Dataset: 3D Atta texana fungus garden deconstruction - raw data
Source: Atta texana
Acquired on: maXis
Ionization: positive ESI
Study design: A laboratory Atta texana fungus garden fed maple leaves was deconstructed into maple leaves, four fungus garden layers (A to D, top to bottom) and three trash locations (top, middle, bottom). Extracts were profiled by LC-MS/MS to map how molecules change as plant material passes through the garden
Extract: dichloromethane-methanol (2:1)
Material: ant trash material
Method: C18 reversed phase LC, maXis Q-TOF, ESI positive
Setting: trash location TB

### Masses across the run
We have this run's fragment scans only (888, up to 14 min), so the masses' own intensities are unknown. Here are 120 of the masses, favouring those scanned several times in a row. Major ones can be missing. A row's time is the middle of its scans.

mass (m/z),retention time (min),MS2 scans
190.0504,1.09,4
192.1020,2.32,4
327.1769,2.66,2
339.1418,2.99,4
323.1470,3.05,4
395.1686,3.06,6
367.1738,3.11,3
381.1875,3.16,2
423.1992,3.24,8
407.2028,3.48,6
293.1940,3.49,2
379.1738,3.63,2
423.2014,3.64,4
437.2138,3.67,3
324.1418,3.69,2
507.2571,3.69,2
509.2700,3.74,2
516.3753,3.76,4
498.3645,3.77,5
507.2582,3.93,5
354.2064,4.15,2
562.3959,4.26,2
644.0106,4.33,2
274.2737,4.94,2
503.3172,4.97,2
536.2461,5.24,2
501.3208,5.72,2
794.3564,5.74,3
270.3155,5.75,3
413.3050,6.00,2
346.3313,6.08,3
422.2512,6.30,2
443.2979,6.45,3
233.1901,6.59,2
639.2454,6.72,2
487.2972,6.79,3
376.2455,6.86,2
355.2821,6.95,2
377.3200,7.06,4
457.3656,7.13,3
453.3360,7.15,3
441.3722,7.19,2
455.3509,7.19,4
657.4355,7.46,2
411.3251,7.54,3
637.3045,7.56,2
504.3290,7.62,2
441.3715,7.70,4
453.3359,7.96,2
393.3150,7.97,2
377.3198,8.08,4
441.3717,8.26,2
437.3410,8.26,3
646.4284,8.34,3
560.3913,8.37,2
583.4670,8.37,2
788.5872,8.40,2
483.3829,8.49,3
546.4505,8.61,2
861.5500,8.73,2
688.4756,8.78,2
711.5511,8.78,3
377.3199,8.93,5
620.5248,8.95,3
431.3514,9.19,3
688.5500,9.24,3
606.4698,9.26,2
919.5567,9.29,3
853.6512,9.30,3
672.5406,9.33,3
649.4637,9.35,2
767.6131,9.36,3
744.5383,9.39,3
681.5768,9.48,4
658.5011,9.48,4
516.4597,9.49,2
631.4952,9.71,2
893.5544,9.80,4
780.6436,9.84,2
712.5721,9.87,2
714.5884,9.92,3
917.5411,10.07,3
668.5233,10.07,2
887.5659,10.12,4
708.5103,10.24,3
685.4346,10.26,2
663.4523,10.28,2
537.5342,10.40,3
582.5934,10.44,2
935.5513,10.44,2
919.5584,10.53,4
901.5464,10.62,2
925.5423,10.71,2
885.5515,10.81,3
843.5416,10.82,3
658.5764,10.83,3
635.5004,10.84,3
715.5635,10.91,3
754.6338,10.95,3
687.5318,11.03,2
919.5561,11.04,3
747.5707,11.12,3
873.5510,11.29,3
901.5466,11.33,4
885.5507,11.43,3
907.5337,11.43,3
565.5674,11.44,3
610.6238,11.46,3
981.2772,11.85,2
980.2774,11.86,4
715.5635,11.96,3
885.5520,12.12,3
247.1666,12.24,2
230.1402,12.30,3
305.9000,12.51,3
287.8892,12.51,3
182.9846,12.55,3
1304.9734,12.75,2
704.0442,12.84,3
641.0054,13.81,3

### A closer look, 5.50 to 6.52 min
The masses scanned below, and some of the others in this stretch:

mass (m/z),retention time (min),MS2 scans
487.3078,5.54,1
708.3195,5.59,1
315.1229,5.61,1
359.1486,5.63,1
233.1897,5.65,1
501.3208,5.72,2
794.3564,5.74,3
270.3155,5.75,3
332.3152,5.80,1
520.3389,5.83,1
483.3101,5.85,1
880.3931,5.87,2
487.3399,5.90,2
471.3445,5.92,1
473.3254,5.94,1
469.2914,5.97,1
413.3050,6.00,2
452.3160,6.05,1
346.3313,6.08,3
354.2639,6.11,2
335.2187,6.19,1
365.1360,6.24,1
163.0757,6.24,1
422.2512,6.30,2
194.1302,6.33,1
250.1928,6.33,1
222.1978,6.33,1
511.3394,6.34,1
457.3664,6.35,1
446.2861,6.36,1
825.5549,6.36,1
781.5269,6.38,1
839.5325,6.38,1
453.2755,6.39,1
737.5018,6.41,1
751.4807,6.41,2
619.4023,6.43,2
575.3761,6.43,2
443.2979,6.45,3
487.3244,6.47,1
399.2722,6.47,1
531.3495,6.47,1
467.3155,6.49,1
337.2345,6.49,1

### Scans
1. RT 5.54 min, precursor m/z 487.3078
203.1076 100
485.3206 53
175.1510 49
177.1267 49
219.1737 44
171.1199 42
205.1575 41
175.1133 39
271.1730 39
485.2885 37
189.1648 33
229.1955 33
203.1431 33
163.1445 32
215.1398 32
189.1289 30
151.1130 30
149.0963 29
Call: Tentative composition C26H47O6S+.

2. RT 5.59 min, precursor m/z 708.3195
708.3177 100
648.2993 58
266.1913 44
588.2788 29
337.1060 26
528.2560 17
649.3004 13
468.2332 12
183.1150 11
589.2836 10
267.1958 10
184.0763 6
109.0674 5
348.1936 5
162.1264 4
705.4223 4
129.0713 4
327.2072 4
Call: Mass differences fit C2H4O2 to 648.2993, C6H12O6 to 528.2560. Formula: undetermined. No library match.

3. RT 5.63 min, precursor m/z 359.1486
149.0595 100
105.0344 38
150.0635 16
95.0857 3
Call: Tentatively Triethylene glycol dibenzoate, O=C(OCCOCCOCCOC(=O)c1ccccc1)c1ccccc1 (C20H22O6, [M+H]+). Another ion of the same compound would help confirm this. (p = 0.53).
Fragment ions:
  149.0595 = C9H9O2+

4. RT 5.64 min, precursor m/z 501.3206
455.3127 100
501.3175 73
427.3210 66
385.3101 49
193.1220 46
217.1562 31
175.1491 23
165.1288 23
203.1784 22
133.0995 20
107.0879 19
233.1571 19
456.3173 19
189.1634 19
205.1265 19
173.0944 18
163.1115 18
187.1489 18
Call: Ion formula C30H45O6+; adduct and structure open.

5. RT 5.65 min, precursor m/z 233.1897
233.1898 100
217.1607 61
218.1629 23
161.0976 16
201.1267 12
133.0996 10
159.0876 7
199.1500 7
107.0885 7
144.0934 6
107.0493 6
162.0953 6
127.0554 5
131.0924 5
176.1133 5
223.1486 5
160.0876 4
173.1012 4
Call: Ion formula C16H25O+; adduct and structure open. A better scan would help confirm this.

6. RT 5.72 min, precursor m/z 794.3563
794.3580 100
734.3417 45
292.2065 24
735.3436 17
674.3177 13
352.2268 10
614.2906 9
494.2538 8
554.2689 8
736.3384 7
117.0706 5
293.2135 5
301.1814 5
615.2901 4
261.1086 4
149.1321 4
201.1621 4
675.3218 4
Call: Low-mass fragments fit 149.1321 C11H17+, 117.0706 C9H9+. Formula: undetermined. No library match.

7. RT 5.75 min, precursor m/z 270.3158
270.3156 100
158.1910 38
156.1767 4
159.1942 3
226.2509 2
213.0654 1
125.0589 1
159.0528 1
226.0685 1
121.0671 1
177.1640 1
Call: Tentatively Dimethyldioctylammonium, CCCCCCCC[N+](C)(C)CCCCCCCC (C18H40N, [M]+). A better scan would help confirm this. (p = 0.57).
Structure candidates for C18H40N [M]+, most likely first:
  57% Dimethyldioctylammonium, CCCCCCCC[N+](C)(C)CCCCCCCC
  43% not listed
Fragment ions:
  270.3156 = precursor
  158.1910 = C10H24N+

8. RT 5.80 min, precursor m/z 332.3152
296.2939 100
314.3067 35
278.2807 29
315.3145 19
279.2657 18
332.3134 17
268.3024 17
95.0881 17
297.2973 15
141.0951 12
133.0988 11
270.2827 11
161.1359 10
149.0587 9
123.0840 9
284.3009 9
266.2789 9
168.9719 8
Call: Ion formula C19H42NO3+; adduct and structure open. (p = 0.96).
Fragment ions:
  332.3134 = precursor
  314.3067 = C19H40NO2+
  296.2939 = C19H38NO+

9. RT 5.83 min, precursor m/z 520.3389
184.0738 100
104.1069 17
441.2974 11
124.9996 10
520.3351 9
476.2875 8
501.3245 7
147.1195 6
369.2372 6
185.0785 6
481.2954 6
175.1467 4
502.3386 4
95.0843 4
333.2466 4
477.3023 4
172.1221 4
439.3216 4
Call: [M+H]+ of LPC 18:2, C26H50NO7P (rule-based lipid annotation).
Fragment ions:
  520.3351 = precursor
  441.2974 = C21H46O7P+
  184.0738 = C5H15NO4P+
  124.9996 = C2H6O4P+
  104.1069 = C5H14NO+

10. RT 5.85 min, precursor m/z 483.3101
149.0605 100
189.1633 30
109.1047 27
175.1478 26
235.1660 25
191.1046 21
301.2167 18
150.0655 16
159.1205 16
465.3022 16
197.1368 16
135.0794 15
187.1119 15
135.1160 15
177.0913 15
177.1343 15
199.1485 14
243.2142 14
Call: Tentative composition C30H43O5+. Another ion of the same compound would help confirm this.

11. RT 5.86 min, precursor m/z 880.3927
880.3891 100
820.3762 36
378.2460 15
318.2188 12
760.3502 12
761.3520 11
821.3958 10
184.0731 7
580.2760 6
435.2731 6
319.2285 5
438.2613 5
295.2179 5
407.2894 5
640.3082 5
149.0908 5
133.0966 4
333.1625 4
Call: Low-mass fragments fit 133.0966 C5H13N2O2+. Formula: undetermined. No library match.

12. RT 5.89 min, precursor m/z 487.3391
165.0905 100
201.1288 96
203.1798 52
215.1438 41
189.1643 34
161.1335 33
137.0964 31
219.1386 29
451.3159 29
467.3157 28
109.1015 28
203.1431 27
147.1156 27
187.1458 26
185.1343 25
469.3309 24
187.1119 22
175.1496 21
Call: C30H47O5+; most likely C30H46O5 as [M+H]+. No structure assigned.

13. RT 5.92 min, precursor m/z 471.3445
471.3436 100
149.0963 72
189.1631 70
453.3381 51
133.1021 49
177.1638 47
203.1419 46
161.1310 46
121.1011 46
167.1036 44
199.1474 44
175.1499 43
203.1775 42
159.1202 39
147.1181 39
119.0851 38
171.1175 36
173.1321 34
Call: Ion formula C30H47O4+; adduct and structure open. (p = 0.97). Class: Prenol lipids.
Fragment ions:
  471.3436 = precursor
  453.3381 = C30H45O3+
  203.1419 = C14H19O+
  199.1474 = C15H19+
  189.1631 = C14H21+
  177.1638 = C13H21+
  173.1321 = C13H17+
  171.1175 = C13H15+
  149.0963 = C10H13O+
  121.1011 = C9H13+
  119.0851 = C9H11+

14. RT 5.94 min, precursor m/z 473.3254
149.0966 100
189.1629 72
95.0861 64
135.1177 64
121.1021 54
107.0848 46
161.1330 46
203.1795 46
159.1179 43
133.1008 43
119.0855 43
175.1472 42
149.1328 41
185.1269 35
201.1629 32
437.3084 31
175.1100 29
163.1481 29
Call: Ion formula C29H45O5+; adduct and structure open.

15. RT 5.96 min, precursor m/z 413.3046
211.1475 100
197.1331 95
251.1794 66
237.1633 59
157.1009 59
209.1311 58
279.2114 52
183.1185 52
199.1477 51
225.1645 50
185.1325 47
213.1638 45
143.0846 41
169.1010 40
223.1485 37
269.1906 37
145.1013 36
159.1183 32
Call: Ion formula C27H41O3+; adduct and structure open. (p = 0.99).
Fragment ions:
  279.2114 = C21H27+
  269.1906 = C19H25O+
  251.1794 = C19H23+
  237.1633 = C18H21+
  225.1645 = C17H21+
  223.1485 = C17H19+
  213.1638 = C16H21+
  211.1475 = C16H19+
  199.1477 = C15H19+
  197.1331 = C15H17+
  185.1325 = C14H17+
  169.1010 = C13H13+
  157.1009 = C12H13+
  145.1013 = C11H13+
  143.0846 = C11H11+

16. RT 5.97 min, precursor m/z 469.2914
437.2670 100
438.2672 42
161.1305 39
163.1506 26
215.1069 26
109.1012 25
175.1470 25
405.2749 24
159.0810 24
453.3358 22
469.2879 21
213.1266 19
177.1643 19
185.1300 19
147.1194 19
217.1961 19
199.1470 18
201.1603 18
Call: Tentative composition C27H42NaO5+. (p = 0.60).
Fragment ions:
  469.2879 = precursor
  437.2670 = C26H38NaO4+
  405.2749 = C26H38NaO2+
  215.1069 = C14H15O2+
  213.1266 = C15H17O+
  199.1470 = C15H19+
  177.1643 = C13H21+
  175.1470 = C13H19+
  159.0810 = C11H11O+
  109.1012 = C8H13+

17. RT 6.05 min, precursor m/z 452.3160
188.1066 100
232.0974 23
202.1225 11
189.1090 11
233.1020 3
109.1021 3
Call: Tentative composition C29H42NO3+. (p = 0.73).
Fragment ions:
  232.0974 = C13H14NO3+
  202.1225 = C13H16NO+
  188.1066 = C12H14NO+

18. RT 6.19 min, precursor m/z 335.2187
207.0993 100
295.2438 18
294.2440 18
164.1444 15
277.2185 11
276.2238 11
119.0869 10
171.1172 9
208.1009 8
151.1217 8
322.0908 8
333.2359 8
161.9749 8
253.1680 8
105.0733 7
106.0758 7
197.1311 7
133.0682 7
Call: Tentative composition C18H32NaO4+. (p = 0.87).
Fragment ions:
  207.0993 = C10H16NaO3+
  171.1172 = C13H15+

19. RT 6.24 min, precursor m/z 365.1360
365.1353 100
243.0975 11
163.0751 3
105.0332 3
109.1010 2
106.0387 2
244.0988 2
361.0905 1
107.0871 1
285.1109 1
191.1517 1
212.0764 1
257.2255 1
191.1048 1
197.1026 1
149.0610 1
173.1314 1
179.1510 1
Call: Tentative composition C20H22NaO5+. A better scan would help confirm this.

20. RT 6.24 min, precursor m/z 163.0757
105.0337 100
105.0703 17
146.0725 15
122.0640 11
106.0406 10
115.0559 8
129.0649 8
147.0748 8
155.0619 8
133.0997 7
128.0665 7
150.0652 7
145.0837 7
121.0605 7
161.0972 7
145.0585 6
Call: C10H11O2+; most likely C10H10O2 as [M+H]+. No structure assigned. (p = 0.89).
Structure candidates for C10H10O2 [M+H]+, most likely first:
  38% Benzoylacetone, CC(=O)CC(=O)c1ccccc1
  19% CCC=Cc1ccc2ooc2c1
  5% 1-(7-methoxycyclohepta-1,3,4,6-tetraen-1-yl)ethanone, COC1=CC=C=CC=C1C(C)=O
  38% not listed
Fragment ions:
  146.0725 = C10H10O+•
  105.0703 = C8H9+
  105.0337 = C7H5O+

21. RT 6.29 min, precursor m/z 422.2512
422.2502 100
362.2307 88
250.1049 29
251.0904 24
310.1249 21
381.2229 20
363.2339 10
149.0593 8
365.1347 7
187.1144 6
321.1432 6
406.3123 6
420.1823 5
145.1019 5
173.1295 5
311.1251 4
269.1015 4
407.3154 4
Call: Mass differences fit C2H4O2 to 362.2307. Low-mass fragments fit 145.1019 C11H13+. Formula: undetermined. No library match.

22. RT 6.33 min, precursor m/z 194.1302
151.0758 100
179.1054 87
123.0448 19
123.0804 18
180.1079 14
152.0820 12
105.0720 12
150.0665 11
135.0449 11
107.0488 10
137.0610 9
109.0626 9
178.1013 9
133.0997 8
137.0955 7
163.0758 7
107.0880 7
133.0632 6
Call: Low-mass fragments fit 151.0758 C9H11O2+, 123.0804 C8H11O+. Formula: undetermined. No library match.

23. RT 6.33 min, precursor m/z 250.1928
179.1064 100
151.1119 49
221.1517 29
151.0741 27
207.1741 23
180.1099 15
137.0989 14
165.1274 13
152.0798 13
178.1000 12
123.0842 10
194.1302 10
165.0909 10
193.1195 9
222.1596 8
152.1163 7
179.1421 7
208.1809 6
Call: Low-mass fragments fit 165.1274 C11H17O+, 151.1119 C10H15O+. Formula: undetermined. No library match.

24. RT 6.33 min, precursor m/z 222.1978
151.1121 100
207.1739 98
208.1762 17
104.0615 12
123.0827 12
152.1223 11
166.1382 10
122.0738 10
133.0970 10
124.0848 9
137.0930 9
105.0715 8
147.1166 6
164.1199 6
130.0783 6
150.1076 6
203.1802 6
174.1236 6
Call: Low-mass fragments fit 151.1121 C10H15O+, 147.1166 C11H15+. Formula: undetermined. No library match.

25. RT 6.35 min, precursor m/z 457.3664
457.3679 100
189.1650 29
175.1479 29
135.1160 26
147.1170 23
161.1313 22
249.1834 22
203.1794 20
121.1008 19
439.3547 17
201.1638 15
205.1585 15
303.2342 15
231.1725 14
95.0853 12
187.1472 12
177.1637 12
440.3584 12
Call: Ion formula C30H49O3+; adduct and structure open. (p = 0.99).
Fragment ions:
  457.3679 = precursor
  439.3547 = C30H47O2+
  249.1834 = C16H25O2+
  205.1585 = C14H21O+
  203.1794 = C15H23+
  201.1638 = C15H21+
  187.1472 = C14H19+
  177.1637 = C13H21+
  175.1479 = C13H19+
  147.1170 = C11H15+
  135.1160 = C10H15+
  121.1008 = C9H13+
  95.0853 = C7H11+

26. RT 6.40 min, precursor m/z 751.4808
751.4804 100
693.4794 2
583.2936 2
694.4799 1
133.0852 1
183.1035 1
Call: C36H72NaO14+; most likely C36H72O14 as [M+Na]+. No structure assigned. (p = 0.74).
Structure candidates for C36H72O14 [M+Na]+, most likely first:
  50% CCCCCCCCCCCCOCCOCCOCCOCCOCCOCCOCCOCCOCCOCCOCCOCC(=O)O
  50% not listed
Fragment ions:
  751.4804 = precursor
  693.4794 = C36H69O12+
  583.2936 = C24H48NaO14+
  133.0852 = C6H13O3+

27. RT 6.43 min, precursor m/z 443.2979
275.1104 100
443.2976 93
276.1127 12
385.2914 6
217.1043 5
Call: C22H44NaO7+; most likely C22H44O7 as [M+Na]+. No structure assigned. (p = 0.99).
Fragment ions:
  443.2976 = precursor
  385.2914 = C20H42NaO5+
  275.1104 = C10H20NaO7+
  217.1043 = C8H18NaO5+

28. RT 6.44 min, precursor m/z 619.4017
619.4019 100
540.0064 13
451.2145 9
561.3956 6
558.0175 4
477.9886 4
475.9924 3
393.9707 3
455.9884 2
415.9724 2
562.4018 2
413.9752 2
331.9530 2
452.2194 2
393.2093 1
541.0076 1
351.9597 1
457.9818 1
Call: Tentative composition C30H60NaO11+.

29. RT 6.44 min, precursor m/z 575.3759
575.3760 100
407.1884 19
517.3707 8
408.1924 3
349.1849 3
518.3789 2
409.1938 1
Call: C28H56NaO10+; most likely C28H56O10 as [M+Na]+. No structure assigned. (p = 0.99). Class: Carboxylic acids and derivatives.
Structure candidates for C28H56O10 [M+Na]+, most likely first:
  45% CCCCCCCCCCCCOCCOCCOCCOCCOCCOCCOCCOCC(=O)O
  5% CCCCCCCCCCCCOC(=O)COCCOCCOCCOCCOCCOCCOCCO (in silico)
  50% not listed
Fragment ions:
  575.3760 = precursor
  407.1884 = C16H32NaO10+
  349.1849 = C16H29O8+

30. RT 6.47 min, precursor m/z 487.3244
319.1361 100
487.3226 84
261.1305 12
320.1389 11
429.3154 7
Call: C24H48NaO8+; most likely C24H48O8 as [M+Na]+. No structure assigned. (p = 0.98).
Structure candidates for C24H48O8 [M+Na]+, most likely first:
  12% 3,6,9,12,15,18-Hexaoxatriacontanoic acid, CCCCCCCCCCCCOCCOCCOCCOCCOCCOCC(=O)O
  5% CCCCCCCCCCCCOC(=O)COCCOCCOCCOCCOCCO (in silico)
  83% not listed
Fragment ions:
  487.3226 = precursor
  319.1361 = C12H24NaO8+
  261.1305 = C10H22NaO6+

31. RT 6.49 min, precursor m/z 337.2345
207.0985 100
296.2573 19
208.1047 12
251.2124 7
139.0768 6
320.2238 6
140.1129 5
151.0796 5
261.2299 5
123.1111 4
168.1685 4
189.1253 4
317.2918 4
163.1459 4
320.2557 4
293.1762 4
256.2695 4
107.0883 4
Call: Tentatively Dibutyl sebacate, CCCCOC(=O)CCCCCCCCC(=O)OCCCC (C18H34O4, [M+Na]+). (p = 0.57).
Structure candidates for C18H34O4 [M+Na]+, most likely first:
  57% Dibutyl sebacate, CCCCOC(=O)CCCCCCCCC(=O)OCCCC
  6% Dimethyl hexadecanedioate, COC(=O)CCCCCCCCCCCCCCC(=O)OC
  37% not listed
Fragment ions:
  207.0985 = C10H16NaO3+
  189.1253 = C11H18NaO+

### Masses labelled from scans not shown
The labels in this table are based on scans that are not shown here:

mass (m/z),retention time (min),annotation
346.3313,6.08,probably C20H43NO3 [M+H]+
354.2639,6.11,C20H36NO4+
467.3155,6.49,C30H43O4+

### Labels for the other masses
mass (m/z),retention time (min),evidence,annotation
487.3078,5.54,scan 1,tentatively C26H47O6S+
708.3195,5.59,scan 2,not assigned
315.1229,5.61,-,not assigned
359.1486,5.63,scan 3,"tentatively Triethylene glycol dibenzoate, C20H22O6 [M+H]+, usually a lab contaminant"
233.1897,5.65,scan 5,probably C16H25O+
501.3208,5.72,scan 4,probably C30H45O6+
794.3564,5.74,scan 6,not assigned
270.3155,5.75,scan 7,"tentatively Dimethyldioctylammonium, C18H40N [M]+, usually a lab contaminant"
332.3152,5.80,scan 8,C19H42NO3+
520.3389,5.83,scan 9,"LPC 18:2, C26H50NO7P [M+H]+"
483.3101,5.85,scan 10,tentatively C30H43O5+
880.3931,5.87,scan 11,not assigned
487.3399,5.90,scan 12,probably C30H46O5 [M+H]+
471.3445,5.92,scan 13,C30H47O4+
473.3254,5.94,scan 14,probably C29H45O5+
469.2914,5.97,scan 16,tentatively C27H42NaO5+
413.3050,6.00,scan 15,C27H41O3+
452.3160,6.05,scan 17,tentatively C29H42NO3+
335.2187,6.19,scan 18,tentatively C18H32NaO4+
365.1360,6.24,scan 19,tentatively C20H22NaO5+
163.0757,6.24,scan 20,probably C10H10O2 [M+H]+
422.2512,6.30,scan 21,not assigned
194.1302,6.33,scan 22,not assigned
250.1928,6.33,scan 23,not assigned
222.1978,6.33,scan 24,not assigned
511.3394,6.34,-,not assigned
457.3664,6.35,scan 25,C30H49O3+
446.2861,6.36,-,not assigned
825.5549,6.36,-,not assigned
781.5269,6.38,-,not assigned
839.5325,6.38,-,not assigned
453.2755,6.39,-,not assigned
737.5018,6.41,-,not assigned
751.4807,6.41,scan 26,probably C36H72O14 [M+Na]+
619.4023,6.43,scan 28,"tentatively C30H60NaO11+, in a PEG-type series, so probably a contaminant"
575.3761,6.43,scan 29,"probably C28H56O10 [M+Na]+, in a PEG-type series, so probably a contaminant"
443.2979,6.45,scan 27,"probably C22H44O7 [M+Na]+, in a PEG-type series, so probably a contaminant"
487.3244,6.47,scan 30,"probably C24H48O8 [M+Na]+, in a PEG-type series, so probably a contaminant"
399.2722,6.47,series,"probably an ethoxylated polymer, one of a series with steps of C2H4O"
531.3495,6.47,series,"probably an ethoxylated polymer, one of a series with steps of C2H4O"
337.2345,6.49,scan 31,"tentatively Dibutyl sebacate, C18H34O4 [M+Na]+, usually a lab contaminant"